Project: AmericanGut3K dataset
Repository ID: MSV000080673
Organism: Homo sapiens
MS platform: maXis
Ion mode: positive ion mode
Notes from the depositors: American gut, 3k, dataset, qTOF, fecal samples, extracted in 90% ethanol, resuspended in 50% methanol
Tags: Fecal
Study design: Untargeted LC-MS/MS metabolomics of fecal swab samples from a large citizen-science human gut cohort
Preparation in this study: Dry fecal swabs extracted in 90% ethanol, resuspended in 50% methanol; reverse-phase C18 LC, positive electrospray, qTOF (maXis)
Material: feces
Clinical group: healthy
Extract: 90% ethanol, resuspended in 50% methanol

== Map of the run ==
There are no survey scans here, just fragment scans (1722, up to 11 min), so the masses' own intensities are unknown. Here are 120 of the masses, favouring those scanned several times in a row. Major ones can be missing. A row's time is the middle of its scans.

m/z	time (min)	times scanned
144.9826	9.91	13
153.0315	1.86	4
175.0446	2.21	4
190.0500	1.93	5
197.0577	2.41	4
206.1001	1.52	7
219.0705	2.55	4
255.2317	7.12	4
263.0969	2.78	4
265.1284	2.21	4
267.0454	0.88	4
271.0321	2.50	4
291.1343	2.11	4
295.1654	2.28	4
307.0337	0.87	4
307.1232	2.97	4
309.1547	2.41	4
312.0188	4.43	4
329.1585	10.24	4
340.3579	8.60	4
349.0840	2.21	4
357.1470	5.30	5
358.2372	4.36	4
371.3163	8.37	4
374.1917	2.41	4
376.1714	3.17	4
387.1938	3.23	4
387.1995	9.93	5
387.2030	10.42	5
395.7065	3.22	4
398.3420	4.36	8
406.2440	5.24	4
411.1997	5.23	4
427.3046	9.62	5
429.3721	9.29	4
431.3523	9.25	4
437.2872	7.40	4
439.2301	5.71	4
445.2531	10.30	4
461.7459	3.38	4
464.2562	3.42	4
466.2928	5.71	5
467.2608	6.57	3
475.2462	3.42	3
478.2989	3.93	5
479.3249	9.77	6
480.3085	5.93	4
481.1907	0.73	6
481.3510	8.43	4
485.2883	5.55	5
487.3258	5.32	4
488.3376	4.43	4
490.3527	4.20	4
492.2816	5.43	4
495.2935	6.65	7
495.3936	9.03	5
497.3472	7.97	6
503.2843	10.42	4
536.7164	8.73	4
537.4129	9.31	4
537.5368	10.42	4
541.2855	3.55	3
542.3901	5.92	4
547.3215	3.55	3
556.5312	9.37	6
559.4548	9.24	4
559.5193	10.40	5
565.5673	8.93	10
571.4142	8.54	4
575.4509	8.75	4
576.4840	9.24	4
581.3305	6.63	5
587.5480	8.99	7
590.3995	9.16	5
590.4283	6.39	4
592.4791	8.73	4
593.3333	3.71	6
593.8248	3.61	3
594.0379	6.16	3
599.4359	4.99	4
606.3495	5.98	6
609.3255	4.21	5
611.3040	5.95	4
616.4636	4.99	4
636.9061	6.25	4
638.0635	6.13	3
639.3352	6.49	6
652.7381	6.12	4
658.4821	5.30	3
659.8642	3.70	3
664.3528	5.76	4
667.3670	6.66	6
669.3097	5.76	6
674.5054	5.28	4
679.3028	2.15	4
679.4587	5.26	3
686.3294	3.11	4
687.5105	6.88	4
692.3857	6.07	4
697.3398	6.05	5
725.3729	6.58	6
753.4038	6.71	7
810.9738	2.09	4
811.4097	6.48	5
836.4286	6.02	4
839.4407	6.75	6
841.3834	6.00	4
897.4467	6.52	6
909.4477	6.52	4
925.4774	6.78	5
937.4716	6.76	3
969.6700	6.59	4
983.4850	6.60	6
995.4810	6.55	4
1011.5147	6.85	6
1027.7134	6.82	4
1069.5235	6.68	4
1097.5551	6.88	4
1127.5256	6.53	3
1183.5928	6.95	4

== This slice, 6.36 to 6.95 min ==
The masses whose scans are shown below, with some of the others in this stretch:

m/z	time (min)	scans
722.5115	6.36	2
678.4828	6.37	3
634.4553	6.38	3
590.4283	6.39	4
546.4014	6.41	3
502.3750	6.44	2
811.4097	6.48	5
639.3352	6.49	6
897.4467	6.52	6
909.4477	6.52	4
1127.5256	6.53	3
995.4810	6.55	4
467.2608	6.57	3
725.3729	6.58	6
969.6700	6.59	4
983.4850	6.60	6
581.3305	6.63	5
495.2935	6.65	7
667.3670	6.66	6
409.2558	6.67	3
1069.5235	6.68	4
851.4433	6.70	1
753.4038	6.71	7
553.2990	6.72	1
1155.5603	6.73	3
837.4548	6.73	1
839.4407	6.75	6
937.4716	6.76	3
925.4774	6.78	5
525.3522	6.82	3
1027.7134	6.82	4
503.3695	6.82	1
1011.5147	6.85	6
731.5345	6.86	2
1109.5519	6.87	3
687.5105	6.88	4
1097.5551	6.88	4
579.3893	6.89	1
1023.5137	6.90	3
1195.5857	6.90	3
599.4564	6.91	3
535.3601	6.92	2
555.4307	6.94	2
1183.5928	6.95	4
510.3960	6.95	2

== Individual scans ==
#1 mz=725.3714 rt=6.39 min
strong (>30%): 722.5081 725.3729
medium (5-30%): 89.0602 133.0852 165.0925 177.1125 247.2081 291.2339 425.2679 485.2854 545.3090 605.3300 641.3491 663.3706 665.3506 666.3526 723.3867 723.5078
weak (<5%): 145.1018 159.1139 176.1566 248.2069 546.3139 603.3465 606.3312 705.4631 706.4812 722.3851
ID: Best ion formula, uncertain: C35H58NaO14+. A better scan would help confirm this.

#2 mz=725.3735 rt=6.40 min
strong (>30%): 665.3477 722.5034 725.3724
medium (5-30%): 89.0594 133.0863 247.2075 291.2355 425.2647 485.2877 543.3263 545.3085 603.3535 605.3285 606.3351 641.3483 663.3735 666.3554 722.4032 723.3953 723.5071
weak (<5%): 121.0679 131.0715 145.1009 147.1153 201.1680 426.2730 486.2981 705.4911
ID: Best ion formula, uncertain: C35H58NaO14+. A better scan would help confirm this. Confidence 0.66.
Peak assignments:
89.0594 C4H9O2+
145.1009 C11H13+
425.2647 C25H38NaO4+
426.2730 C25H39NaO4+•
485.2877 C27H42NaO6+
543.3263 C30H48NaO7+
545.3085 C29H46NaO8+
663.3735 C34H56NaO11+
665.3477 C33H54NaO12+
725.3724 C35H58NaO14+ (precursor)

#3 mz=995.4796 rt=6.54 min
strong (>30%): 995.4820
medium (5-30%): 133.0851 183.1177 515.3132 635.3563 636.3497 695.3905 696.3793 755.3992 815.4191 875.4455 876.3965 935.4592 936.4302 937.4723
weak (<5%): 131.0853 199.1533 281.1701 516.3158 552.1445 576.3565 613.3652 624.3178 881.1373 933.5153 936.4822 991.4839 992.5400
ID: Best ion formula, uncertain: C48H76NaO20+. Confidence 0.83. Likely class: Steroids and steroid derivatives.
Peak assignments:
131.0853 C10H11+
281.1701 C14H26NaO4+
815.4191 C42H64NaO14+
875.4455 C46H67O16+
935.4592 C46H72NaO18+
936.4302 C45H69NaO19+•
995.4820 C48H76NaO20+ (precursor)

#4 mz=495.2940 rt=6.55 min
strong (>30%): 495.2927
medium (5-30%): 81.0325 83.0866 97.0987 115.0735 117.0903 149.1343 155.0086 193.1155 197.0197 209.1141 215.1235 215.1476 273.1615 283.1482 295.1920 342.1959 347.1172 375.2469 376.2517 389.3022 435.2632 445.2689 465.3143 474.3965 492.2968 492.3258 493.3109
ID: Best ion formula, uncertain: C25H44NaO8+. A better scan would help confirm this.

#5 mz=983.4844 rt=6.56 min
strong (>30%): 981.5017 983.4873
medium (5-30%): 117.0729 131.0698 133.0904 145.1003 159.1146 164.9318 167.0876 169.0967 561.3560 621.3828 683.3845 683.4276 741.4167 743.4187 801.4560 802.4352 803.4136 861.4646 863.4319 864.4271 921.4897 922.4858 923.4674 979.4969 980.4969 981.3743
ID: Best ion formula, uncertain: C47H76NaO20+. A better scan would help confirm this.

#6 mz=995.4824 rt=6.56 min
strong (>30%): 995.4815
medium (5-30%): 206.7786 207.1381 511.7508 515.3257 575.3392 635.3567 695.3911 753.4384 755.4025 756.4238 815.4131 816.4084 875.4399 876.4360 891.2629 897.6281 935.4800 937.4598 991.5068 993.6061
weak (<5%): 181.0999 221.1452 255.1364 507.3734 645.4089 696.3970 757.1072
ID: Best ion formula, uncertain: C48H76NaO20+.

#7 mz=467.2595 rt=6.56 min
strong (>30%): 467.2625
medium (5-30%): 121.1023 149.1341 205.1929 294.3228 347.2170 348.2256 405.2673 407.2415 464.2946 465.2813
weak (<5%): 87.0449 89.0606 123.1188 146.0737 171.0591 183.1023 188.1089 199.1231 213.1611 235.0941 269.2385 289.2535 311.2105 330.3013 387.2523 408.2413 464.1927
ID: Best ion formula, uncertain: C23H40NaO8+. A better scan would help confirm this.

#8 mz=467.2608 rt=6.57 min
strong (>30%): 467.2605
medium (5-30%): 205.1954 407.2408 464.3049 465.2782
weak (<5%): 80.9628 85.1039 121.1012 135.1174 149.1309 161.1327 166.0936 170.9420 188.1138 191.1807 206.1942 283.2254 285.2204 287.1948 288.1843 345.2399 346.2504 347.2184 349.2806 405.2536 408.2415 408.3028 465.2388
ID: Best ion formula, uncertain: C23H40NaO8+.

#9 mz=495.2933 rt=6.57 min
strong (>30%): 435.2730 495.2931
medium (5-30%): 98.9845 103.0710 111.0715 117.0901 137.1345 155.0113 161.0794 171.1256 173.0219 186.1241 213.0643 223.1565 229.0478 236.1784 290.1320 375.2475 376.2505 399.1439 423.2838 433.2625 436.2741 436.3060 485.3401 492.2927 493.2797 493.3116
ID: Best ion formula, uncertain: C25H44NaO8+.

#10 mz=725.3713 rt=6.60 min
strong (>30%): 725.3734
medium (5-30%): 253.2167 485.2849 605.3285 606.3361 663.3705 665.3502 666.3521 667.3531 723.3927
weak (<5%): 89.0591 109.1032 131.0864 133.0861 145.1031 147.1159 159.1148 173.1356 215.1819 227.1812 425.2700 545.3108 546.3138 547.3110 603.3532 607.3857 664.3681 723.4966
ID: Best ion formula, uncertain: C35H58NaO14+. A better scan would help confirm this. Confidence 0.80.
Peak assignments:
89.0591 C4H9O2+
147.1159 C11H15+
253.2167 C16H29O2+
485.2849 C27H42NaO6+
545.3108 C29H46NaO8+
546.3138 C29H47NaO8+•
603.3532 C34H51O9+
607.3857 C34H55O9+
663.3705 C34H56NaO11+
665.3502 C33H54NaO12+
725.3734 C35H58NaO14+ (precursor)

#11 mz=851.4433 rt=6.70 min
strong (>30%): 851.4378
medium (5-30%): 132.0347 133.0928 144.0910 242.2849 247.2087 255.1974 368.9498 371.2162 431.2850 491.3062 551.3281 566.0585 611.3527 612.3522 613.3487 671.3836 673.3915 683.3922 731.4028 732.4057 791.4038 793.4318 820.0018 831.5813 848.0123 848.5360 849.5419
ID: Best ion formula, uncertain: C42H68NaO16+. A better scan would help confirm this.

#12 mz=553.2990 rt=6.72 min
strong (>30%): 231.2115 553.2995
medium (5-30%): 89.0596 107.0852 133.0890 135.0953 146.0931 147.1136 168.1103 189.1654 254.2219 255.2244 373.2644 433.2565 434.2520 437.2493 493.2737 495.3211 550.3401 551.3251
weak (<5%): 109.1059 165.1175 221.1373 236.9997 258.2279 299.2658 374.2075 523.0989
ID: Low-mass fragments fit 107.0852 C8H11+, 89.0596 C4H9O2+.

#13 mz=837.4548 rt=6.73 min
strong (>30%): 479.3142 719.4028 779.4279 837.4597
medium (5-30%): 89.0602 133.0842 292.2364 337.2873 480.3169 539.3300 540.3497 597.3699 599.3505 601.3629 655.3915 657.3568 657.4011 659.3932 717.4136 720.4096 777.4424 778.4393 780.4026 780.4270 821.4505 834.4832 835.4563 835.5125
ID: Low-mass fragments fit 89.0602 C4H9O2+.

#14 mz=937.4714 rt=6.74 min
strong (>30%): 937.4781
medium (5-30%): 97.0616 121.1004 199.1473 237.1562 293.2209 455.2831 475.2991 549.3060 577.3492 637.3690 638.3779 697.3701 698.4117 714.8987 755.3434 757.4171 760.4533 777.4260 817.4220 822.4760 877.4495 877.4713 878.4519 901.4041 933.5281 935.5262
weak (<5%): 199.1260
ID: Best ion formula, uncertain: C46H74NaO18+. A better scan would help confirm this. Confidence 0.72.
Peak assignments:
97.0616 C4H10NaO+
121.1004 C9H13+
199.1473 C15H19+
455.2831 C21H43O10+
549.3060 C30H45O9+
577.3492 C34H50NaO6+
637.3690 C36H54NaO8+
638.3779 C36H55NaO8+•
877.4495 C44H70NaO16+
937.4781 C46H74NaO18+ (precursor)

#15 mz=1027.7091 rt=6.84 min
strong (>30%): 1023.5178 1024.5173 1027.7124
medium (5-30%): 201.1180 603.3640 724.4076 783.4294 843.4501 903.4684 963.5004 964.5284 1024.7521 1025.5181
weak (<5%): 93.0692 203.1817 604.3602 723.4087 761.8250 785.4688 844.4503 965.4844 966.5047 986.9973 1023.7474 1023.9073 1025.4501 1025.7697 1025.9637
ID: Best ion formula, uncertain: C51H104NaO18+. Another ion of the same compound would help confirm this. Much of the strong signal is not assigned to this ion.

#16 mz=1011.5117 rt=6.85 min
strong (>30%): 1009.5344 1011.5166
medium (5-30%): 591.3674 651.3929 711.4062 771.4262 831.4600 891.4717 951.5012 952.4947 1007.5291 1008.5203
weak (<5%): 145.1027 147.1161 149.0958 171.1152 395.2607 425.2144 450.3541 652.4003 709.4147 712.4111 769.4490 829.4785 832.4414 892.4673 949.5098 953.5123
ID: Best ion formula, uncertain: C49H80NaO20+. A better scan would help confirm this. Confidence 0.76.
Peak assignments:
147.1161 C11H15+
149.0958 C10H13O+
395.2607 C19H39O8+
711.4062 C39H60NaO10+
771.4262 C41H64NaO12+
949.5098 C48H78NaO17+
953.5123 C49H77O18+
1011.5166 C49H80NaO20+ (precursor)

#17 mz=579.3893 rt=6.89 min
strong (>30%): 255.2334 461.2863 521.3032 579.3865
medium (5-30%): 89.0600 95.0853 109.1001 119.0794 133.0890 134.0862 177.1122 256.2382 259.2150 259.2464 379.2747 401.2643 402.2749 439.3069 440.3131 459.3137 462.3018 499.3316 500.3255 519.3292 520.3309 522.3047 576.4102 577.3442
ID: Best ion formula, uncertain: C33H55O8+.

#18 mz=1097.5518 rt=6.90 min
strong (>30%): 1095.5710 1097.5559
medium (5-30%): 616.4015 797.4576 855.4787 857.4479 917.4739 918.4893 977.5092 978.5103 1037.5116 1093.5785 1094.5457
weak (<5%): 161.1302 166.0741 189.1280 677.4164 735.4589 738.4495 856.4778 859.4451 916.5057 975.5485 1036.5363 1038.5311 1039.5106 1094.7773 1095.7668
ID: Best ion formula, uncertain: C53H86NaO22+. A better scan would help confirm this.

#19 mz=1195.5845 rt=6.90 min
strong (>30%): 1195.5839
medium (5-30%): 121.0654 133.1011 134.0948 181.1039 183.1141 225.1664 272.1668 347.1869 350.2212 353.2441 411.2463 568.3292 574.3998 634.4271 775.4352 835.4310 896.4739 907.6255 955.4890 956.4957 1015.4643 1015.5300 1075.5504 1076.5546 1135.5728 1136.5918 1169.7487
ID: Low-mass fragments fit 121.0654 C8H9O+.

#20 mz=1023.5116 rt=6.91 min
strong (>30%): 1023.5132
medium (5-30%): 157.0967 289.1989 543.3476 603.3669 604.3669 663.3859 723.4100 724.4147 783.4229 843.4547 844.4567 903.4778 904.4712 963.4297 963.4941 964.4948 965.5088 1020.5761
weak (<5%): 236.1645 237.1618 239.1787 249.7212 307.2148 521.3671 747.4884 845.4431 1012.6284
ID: Best ion formula, uncertain: C50H80NaO20+. Confidence 0.83. Likely class: Steroids and steroid derivatives.
Ranked candidates for C50H80O20 [M+Na]+:
COC1CC(OC2C(O)CC(OC3CCC4(C)C(=CCC5(O)C4CC(OC(C)=O)C4(C)C(O)(C(C)=O)CCC54O)C3)OC2C)OC(C)C1OC1CC(OC)C(OC2OC(C)C(O)C(OC)C2O)C(C)O1 14%
other 86%
Peak assignments:
239.1787 C18H23+
289.1989 C15H29O5+
663.3859 C38H56NaO8+
1023.5132 C50H80NaO20+ (precursor)

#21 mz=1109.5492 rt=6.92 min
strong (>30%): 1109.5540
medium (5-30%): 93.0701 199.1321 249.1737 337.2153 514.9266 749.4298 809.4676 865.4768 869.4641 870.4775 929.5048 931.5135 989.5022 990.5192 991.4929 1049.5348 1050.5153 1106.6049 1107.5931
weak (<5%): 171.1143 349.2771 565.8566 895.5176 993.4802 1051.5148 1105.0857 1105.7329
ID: Low-mass fragments fit 93.0701 C7H9+.

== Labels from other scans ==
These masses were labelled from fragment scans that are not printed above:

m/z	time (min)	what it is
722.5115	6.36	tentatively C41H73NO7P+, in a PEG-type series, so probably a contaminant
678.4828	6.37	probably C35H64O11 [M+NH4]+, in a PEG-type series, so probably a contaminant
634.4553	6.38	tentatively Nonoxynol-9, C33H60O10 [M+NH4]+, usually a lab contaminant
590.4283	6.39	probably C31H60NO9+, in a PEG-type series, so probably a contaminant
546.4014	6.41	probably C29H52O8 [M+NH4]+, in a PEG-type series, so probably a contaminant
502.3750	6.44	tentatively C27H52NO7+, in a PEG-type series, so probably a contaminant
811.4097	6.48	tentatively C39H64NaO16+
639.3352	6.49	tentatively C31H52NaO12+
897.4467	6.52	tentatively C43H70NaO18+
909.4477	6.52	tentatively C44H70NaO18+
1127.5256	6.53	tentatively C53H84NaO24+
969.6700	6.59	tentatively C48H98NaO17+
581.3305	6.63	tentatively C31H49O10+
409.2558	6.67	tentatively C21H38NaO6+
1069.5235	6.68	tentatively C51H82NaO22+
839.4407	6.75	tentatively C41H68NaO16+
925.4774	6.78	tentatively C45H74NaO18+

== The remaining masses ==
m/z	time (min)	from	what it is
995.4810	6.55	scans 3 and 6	tentatively C48H76NaO20+
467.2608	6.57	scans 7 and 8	tentatively C23H40NaO8+
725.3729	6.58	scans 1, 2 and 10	tentatively C35H58NaO14+
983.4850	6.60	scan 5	tentatively C47H76NaO20+
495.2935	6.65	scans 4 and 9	tentatively C25H44NaO8+
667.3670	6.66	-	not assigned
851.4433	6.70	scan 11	tentatively C42H68NaO16+
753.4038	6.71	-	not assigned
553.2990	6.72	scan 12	not assigned
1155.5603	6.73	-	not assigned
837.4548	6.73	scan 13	not assigned
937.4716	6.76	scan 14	tentatively C46H74NaO18+
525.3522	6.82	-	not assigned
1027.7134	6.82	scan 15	tentatively C51H104NaO18+ (the spectrum may be mixed)
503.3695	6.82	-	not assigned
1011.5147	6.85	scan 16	tentatively C49H80NaO20+
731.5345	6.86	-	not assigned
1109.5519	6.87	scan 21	not assigned
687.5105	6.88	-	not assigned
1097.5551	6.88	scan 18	tentatively C53H86NaO22+
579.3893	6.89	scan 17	tentatively C33H55O8+
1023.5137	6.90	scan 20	tentatively C50H80NaO20+
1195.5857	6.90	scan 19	not assigned
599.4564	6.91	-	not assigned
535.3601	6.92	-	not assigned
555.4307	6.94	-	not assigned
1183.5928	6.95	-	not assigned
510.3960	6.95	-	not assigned